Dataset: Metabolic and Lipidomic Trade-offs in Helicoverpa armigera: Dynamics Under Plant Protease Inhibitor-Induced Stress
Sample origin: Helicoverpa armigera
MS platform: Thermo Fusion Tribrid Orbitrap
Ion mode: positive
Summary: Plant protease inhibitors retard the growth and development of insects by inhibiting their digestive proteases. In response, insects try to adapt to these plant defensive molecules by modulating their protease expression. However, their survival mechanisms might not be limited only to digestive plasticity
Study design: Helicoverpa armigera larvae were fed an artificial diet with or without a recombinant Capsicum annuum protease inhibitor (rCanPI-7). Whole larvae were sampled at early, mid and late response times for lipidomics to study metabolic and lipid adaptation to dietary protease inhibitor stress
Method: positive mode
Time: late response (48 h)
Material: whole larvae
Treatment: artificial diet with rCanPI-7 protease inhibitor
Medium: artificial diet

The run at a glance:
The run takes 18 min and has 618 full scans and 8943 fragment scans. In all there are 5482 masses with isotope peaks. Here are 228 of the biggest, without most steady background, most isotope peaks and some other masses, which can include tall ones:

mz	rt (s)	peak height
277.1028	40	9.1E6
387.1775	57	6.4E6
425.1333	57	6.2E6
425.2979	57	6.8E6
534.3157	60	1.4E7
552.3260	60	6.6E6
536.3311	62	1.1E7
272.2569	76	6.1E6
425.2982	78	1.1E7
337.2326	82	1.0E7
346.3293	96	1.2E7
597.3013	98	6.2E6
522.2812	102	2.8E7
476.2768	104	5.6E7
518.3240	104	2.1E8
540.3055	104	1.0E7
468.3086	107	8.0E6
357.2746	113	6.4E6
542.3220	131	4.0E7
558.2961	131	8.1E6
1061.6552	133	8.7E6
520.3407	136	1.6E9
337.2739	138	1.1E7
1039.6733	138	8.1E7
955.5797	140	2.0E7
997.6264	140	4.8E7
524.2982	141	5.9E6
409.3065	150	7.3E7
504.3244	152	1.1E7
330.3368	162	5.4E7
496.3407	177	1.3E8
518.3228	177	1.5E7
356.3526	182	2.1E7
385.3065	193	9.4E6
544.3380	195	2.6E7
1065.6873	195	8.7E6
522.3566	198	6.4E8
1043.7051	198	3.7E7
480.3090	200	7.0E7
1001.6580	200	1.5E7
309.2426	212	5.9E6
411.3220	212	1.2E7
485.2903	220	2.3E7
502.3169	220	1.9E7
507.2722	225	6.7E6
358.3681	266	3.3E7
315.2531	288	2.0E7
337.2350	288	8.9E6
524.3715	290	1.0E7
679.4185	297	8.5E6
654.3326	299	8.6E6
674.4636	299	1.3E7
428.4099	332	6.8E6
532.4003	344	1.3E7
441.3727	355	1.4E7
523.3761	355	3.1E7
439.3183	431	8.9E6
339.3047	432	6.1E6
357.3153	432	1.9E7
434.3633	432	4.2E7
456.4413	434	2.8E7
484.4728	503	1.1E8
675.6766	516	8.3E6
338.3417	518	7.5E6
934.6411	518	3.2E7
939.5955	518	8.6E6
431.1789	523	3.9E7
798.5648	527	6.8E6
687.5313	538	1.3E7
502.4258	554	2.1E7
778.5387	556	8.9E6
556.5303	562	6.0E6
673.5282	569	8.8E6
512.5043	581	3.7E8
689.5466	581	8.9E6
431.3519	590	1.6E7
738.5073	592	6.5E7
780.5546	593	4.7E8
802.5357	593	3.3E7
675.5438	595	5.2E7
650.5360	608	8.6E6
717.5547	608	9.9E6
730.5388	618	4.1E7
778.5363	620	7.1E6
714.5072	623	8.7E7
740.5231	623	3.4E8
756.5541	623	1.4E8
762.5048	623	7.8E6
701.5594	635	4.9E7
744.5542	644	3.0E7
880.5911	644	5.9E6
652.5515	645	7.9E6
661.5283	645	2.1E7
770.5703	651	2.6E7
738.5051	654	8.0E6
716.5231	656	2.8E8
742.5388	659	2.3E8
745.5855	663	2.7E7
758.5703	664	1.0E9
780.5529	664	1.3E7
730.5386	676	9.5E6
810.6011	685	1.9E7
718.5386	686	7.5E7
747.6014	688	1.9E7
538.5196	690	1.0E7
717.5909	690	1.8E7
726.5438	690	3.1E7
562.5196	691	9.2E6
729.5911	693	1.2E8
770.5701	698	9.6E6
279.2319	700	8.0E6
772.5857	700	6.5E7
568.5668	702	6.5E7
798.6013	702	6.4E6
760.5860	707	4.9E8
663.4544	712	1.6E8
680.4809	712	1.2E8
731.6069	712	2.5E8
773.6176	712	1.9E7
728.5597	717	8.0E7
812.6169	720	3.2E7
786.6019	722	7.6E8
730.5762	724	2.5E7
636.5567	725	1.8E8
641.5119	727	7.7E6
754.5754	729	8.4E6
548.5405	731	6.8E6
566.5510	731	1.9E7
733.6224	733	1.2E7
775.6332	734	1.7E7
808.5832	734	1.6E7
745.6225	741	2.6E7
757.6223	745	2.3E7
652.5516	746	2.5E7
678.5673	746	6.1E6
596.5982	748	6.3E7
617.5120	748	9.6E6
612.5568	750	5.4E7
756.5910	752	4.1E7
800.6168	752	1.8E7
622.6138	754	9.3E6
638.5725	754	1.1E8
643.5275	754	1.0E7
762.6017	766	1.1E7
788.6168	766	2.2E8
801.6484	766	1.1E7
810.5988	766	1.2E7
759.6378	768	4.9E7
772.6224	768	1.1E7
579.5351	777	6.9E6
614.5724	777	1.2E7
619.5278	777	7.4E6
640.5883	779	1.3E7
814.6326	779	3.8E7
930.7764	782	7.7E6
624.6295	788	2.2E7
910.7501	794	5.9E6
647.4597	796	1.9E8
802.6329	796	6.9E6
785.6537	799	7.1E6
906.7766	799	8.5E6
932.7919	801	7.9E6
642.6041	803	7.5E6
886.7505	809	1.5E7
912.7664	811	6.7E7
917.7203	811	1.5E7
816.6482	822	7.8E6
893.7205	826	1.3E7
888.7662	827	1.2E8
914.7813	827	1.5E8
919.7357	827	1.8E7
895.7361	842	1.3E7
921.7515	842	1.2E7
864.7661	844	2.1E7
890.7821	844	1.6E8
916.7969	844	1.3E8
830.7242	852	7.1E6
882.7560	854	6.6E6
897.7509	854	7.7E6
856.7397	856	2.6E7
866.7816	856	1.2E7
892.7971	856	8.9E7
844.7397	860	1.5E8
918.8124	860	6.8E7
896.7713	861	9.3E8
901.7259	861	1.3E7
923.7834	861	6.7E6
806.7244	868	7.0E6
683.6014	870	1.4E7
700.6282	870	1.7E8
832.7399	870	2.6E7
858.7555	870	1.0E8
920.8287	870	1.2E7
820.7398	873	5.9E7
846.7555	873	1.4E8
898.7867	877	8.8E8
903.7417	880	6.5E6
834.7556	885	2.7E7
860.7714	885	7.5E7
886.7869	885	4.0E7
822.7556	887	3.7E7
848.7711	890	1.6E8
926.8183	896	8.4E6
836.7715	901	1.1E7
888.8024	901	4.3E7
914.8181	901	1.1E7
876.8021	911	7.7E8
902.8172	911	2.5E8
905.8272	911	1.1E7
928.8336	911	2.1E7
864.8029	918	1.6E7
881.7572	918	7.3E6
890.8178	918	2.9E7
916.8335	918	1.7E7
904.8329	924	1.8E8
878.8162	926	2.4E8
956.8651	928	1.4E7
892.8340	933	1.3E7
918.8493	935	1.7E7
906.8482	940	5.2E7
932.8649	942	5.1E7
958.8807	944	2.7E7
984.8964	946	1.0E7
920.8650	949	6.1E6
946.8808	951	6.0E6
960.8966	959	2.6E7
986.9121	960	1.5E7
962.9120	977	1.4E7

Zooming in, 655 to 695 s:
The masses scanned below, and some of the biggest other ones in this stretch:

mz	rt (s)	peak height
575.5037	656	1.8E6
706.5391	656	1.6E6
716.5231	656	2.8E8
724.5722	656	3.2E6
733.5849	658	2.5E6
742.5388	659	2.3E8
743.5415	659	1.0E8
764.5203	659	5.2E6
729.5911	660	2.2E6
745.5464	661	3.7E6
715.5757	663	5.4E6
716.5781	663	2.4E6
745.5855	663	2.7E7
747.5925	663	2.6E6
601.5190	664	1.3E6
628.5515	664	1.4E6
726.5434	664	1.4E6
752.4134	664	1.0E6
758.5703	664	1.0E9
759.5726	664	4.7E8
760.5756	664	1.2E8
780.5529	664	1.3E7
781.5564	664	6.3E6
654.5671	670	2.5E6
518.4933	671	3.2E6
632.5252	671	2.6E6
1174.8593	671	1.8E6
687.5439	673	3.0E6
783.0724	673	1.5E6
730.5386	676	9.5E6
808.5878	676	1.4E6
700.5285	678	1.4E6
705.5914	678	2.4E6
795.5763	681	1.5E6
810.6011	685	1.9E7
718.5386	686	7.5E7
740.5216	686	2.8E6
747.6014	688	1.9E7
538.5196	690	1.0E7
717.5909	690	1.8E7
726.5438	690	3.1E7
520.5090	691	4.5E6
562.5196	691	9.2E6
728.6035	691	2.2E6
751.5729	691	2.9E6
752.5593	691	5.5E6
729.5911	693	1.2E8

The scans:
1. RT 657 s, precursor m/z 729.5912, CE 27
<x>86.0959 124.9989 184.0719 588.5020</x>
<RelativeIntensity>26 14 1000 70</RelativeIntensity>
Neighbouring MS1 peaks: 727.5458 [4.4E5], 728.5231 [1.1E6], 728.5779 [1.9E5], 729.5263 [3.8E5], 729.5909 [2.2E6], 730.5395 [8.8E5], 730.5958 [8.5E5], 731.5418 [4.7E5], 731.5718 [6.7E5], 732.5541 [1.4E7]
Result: [M+H]+ of SM 36:2;O2, C41H81N2O6P. (p = 0.98).
Peak assignments:
- 184.0719: C5H15NO4P+

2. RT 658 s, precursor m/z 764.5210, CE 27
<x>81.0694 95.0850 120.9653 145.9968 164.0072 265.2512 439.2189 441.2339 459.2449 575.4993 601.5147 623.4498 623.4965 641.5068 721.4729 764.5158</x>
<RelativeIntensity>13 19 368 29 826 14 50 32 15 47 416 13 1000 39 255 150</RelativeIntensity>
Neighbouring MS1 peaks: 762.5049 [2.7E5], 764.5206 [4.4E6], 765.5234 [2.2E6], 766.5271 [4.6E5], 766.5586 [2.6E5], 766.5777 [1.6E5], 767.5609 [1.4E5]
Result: Ion C41H76NNaO8P+, likely [M+Na]+ of C41H76NO8P; structure open. (p = 0.98). Likely class: Glycerophospholipids.
Peak assignments:
- 764.5158: precursor
- 721.4729: C39H71NaO8P+
- 623.4965: C39H68NaO4+
- 439.2189: C21H37NaO6P+
- 164.0072: C2H8NNaO4P+

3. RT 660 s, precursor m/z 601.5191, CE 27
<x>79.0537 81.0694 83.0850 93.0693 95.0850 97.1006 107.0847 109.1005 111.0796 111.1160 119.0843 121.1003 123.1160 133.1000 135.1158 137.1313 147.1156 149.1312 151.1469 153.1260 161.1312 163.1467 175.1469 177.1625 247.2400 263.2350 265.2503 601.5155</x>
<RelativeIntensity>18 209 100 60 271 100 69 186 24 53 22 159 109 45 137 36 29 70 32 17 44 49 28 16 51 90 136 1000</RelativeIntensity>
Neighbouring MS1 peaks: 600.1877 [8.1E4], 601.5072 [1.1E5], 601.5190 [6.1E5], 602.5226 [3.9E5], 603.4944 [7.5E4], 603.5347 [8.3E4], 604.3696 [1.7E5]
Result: Ion formula C39H69O4+; adduct and structure open. (p = 1.00). Likely class: Glycerolipids.
Peak assignments:
- 601.5155: precursor
- 265.2503: C18H33O+
- 263.2350: C18H31O+
- 247.2400: C18H31+
- 177.1625: C13H21+
- 175.1469: C13H19+
- 163.1467: C12H19+
- 161.1312: C12H17+
- 153.1260: C10H17O+
- 151.1469: C11H19+
- 149.1312: C11H17+
- 147.1156: C11H15+
- 137.1313: C10H17+
- 135.1158: C10H15+
- 133.1000: C10H13+
- 123.1160: C9H15+
- 121.1003: C9H13+
- 119.0843: C9H11+
- 111.1160: C8H15+
- 111.0796: C7H11O+
- 109.1005: C8H13+
- 107.0847: C8H11+
- 97.1006: C7H13+
- 95.0850: C7H11+
- 93.0693: C7H9+
- 83.0850: C6H11+
- 81.0694: C6H9+
- 79.0537: C6H7+

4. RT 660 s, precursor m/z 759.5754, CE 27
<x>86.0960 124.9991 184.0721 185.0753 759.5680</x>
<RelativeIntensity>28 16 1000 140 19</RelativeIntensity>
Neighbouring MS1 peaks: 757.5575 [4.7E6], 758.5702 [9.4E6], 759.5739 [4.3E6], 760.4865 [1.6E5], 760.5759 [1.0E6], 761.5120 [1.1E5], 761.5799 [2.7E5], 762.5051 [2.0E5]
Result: A weak lead: PC 34:2, C42H80NO8P, [M+H]+. What was isolated is the M+1 isotope of that ion. (p = 0.50)

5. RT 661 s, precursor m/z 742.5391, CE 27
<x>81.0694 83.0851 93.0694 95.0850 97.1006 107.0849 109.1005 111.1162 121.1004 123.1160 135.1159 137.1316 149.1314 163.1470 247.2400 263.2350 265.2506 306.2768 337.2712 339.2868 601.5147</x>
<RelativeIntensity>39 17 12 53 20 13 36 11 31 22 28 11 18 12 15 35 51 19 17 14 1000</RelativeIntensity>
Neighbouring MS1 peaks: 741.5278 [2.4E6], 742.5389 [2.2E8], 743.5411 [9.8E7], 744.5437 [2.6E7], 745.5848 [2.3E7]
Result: Comes out with scan 2, and the two masses fit one molecule, C41H76NO8P, as [M+Na]+ there and [M+H]+ here. phosphatidylethanolamine; PE 36:3; C41H76NO8P; [M+H]+. Only the total of carbons and double bonds is known.
Peak assignments:
- 601.5147: C39H69O4+
- 265.2506: C18H33O+
- 95.0850: C7H11+

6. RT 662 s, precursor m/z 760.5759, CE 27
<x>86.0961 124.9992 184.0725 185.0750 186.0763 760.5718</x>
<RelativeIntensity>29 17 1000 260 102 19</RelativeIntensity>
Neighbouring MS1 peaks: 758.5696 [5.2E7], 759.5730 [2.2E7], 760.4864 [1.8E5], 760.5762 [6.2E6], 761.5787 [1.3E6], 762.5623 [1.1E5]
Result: [M+H]+ of PC 34:2, C42H80NO8P. What was isolated is the M+2 isotope of that ion. (p = 0.92)

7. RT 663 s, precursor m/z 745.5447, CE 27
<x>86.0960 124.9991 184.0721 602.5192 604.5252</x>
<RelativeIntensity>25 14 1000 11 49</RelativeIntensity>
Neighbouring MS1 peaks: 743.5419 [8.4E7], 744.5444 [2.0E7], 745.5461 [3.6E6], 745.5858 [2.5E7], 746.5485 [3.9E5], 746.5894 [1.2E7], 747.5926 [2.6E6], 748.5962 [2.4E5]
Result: Ranked ion formulas (unconfirmed): C40H74N4NaO7+ 0.08. The spectrum may be mixed.

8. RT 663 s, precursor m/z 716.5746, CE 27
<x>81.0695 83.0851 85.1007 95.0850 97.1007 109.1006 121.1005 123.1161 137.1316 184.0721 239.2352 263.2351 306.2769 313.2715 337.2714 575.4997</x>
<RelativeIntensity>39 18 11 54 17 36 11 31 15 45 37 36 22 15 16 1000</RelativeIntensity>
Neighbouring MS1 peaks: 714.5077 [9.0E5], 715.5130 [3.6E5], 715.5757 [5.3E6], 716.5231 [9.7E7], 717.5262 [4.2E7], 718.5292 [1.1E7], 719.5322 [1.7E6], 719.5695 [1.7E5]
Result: Low-mass fragments fit 95.0850 C7H11+. Ranked ion formulas (unconfirmed): C44H79NO4P+ 0.45. The spectrum may be mixed.

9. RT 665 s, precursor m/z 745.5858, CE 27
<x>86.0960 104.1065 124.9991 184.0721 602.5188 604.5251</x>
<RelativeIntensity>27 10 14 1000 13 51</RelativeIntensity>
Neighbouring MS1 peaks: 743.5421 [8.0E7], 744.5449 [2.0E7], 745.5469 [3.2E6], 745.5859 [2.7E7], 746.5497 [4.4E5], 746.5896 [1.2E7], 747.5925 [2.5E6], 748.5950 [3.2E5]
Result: Ion C41H82N2O7P+, likely [M+H]+ of C41H81N2O7P; structure open. (p = 0.79).
Peak assignments:
- 604.5251: C38H70NO4+
- 184.0721: C5H15NO4P+

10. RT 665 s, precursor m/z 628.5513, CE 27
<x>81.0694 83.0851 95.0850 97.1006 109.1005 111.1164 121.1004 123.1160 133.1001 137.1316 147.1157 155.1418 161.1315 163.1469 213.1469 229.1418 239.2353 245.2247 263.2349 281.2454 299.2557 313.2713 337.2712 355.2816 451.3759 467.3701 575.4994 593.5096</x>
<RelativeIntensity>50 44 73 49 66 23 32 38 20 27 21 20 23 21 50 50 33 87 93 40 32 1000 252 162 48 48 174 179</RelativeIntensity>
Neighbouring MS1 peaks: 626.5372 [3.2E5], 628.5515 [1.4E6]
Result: Ion C37H74NO6+, likely [M+NH4]+ of C37H70O6; structure open. (p = 0.98).
Peak assignments:
- 593.5096: C37H69O5+
- 575.4994: C37H67O4+
- 355.2816: C21H39O4+
- 337.2712: C21H37O3+
- 313.2713: C19H37O3+
- 281.2454: C18H33O2+
- 263.2349: C18H31O+
- 245.2247: C18H29+
- 229.1418: C12H21O4+
- 213.1469: C12H21O3+
- 109.1005: C8H13+
- 97.1006: C7H13+
- 95.0850: C7H11+
- 83.0851: C6H11+
- 81.0694: C6H9+

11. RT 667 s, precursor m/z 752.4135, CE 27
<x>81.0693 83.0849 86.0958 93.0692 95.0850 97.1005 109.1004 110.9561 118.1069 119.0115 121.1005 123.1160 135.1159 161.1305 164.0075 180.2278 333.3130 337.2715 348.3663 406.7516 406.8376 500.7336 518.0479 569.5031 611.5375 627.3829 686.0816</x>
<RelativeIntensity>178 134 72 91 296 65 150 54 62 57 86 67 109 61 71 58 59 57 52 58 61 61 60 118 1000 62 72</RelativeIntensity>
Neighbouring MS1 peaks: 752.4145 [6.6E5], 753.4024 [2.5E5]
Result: Low-mass fragments fit 135.1159 C10H15+, 123.1160 C9H15+, 121.1005 C9H13+, 109.1004 C8H13+, 97.1005 C7H13+, 95.0850 C7H11+, 93.0692 C7H9+, 86.0958 C5H12N+, 83.0849 C6H11+, 81.0693 C6H9+.

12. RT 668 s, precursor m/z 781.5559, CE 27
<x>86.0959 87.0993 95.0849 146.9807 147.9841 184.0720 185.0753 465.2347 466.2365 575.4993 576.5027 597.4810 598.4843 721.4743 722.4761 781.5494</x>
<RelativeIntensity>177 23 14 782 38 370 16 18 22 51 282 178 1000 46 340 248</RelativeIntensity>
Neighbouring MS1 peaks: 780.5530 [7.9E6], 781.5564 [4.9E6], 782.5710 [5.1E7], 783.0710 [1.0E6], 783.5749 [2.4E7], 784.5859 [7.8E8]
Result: Likely the lipid PC 36:5 (C44H78NO8P, [M+H]+). What was isolated is the M+1 isotope of that ion. (p = 0.87)

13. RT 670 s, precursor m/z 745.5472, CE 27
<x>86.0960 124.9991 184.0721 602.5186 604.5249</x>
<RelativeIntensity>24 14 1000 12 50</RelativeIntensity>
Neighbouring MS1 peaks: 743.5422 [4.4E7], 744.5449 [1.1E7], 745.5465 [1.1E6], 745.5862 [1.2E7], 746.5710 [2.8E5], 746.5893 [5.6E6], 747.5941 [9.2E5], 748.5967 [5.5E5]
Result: Ranked ion formulas (unconfirmed): C40H78N2O8P+ 0.16. The spectrum may be mixed.

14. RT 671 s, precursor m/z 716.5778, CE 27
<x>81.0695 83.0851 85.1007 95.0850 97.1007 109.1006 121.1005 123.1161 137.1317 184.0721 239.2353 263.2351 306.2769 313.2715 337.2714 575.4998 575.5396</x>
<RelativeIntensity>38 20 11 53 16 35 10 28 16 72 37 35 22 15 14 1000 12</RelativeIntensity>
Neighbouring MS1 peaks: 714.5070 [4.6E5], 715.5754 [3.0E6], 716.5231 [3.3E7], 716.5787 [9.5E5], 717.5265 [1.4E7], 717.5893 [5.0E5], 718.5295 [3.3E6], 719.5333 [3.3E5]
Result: Best ion formula, uncertain: C40H80N2O6P+. What was isolated is the M+1 isotope of that ion. The spectrum may be mixed.

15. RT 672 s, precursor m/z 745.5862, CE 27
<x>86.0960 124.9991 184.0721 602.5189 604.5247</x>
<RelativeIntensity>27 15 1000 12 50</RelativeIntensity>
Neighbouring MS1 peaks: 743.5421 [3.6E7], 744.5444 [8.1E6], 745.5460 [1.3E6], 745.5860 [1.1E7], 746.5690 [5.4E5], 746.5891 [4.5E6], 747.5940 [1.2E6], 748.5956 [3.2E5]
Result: Ion C41H82N2O7P+, likely [M+H]+ of C41H81N2O7P; structure open. (p = 0.79).
Peak assignments:
- 604.5247: C38H70NO4+
- 184.0721: C5H15NO4P+

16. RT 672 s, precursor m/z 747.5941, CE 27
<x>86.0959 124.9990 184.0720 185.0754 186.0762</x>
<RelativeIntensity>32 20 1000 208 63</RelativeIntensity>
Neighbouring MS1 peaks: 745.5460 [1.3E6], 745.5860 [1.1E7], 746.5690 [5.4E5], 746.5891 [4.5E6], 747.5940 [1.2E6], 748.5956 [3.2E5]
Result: Likely the lipid SM 36:2;O3 (C41H81N2O7P, [M+H]+). What was isolated is the M+2 isotope of that ion. (p = 0.72)

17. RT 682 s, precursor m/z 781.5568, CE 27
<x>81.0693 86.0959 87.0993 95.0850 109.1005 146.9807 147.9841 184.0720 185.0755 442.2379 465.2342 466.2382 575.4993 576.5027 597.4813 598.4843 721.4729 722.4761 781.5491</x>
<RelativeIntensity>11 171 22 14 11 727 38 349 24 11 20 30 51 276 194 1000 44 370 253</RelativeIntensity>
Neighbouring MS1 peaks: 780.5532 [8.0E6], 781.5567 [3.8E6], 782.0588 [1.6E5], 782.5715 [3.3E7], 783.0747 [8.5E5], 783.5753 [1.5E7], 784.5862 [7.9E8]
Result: [M+Na]+ of PC 34:2, C42H80NO8P. What was isolated is the M+1 isotope of that ion. (p = 0.91)

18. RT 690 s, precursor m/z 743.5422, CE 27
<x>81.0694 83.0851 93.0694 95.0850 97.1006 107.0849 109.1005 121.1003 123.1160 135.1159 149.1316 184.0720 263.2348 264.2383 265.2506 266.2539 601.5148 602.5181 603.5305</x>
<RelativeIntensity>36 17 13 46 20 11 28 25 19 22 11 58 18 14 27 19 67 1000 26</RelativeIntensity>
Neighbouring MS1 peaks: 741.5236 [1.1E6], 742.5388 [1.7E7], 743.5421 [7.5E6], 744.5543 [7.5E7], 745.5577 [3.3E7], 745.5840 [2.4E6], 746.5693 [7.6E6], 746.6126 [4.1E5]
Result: Ion formula C41H77NO8P+; adduct and structure open. What was isolated is the M+1 isotope of that ion.

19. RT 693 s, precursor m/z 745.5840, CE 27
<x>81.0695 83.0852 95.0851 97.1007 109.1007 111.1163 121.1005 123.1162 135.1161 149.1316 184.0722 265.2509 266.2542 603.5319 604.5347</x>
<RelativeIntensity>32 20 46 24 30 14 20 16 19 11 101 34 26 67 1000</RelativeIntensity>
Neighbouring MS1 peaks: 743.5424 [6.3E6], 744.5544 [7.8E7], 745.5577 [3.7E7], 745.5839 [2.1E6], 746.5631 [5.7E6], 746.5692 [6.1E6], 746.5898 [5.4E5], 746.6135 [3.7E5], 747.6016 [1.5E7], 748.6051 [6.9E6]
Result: Ion formula C41H82N2O7P+; adduct and structure open. A better scan would help confirm this. The spectrum may be mixed.

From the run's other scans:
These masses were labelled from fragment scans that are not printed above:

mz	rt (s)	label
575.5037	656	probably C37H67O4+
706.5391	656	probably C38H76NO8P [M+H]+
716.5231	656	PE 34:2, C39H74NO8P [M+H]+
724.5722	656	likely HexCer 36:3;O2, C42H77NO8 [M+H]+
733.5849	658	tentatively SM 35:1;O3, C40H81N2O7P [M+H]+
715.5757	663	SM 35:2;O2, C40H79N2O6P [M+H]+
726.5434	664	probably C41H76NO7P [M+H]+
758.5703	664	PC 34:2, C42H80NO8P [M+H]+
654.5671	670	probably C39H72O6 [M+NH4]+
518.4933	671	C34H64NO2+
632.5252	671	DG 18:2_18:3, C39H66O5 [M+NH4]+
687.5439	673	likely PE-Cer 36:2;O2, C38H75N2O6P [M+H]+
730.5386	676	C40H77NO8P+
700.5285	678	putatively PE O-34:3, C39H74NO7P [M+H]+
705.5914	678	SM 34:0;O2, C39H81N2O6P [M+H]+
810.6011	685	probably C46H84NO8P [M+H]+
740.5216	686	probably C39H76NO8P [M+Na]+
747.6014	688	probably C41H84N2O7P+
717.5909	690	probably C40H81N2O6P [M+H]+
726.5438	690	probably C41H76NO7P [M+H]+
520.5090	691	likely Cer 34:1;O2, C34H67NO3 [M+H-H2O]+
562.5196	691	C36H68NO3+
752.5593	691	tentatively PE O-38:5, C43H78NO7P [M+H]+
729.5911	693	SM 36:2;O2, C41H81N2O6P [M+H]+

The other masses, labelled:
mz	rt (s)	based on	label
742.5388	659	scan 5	PE 36:3, C41H76NO8P [M+H]+
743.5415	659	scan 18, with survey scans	probably an isotope peak of 742.5388
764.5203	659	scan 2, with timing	probably [M+Na]+ of the molecule that gives 742.5388 (PE 36:3)
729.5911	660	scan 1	SM 36:2;O2, C41H81N2O6P [M+H]+
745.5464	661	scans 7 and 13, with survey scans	probably an isotope peak of 742.5388
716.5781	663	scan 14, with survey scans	probably an isotope peak of 715.5757
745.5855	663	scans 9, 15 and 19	probably C41H81N2O7P [M+H]+
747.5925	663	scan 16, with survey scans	probably an isotope peak of 745.5855
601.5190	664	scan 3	C39H69O4+
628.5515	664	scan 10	probably C37H70O6 [M+NH4]+
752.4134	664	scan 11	not assigned
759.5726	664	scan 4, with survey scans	probably an isotope peak of 758.5703
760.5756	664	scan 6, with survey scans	probably an isotope peak of 758.5703
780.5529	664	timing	probably [M+Na]+ of the molecule that gives 758.5703 (PC 34:2)
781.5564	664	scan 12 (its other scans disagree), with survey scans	probably an isotope peak of 780.5529
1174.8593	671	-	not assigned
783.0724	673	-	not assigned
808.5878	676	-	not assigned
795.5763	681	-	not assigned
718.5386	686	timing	probably [M+H]+ of the molecule that gives 740.5216 (C39H76NO8P)
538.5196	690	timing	probably [M+H]+ of the molecule that gives 520.5090 (likely Cer 34:1;O2)
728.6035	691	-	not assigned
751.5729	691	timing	probably [M+Na]+ of the molecule that gives 729.5911 (SM 36:2;O2)

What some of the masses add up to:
- At 659 s, 2 masses probably come from one molecule, PE 36:3 (C41H76NO8P): 742.5388 [M+H]+ and 764.5203 [M+Na]+.
- At 664 s, 2 masses probably come from one molecule, PC 34:2 (C42H80NO8P): 758.5703 [M+H]+ and 780.5529 [M+Na]+.
- At 686 s, 2 masses probably come from one molecule, C39H76NO8P: 740.5216 [M+Na]+ and 718.5386 [M+H]+.
- At 691 s, 2 masses probably come from one molecule, likely Cer 34:1;O2 (C34H67NO3): 520.5090 [M+H-H2O]+ and 538.5196 [M+H]+.
- At 693 s, 2 masses probably come from one molecule, SM 36:2;O2 (C41H81N2O6P): 729.5911 [M+H]+ and 751.5729 [M+Na]+.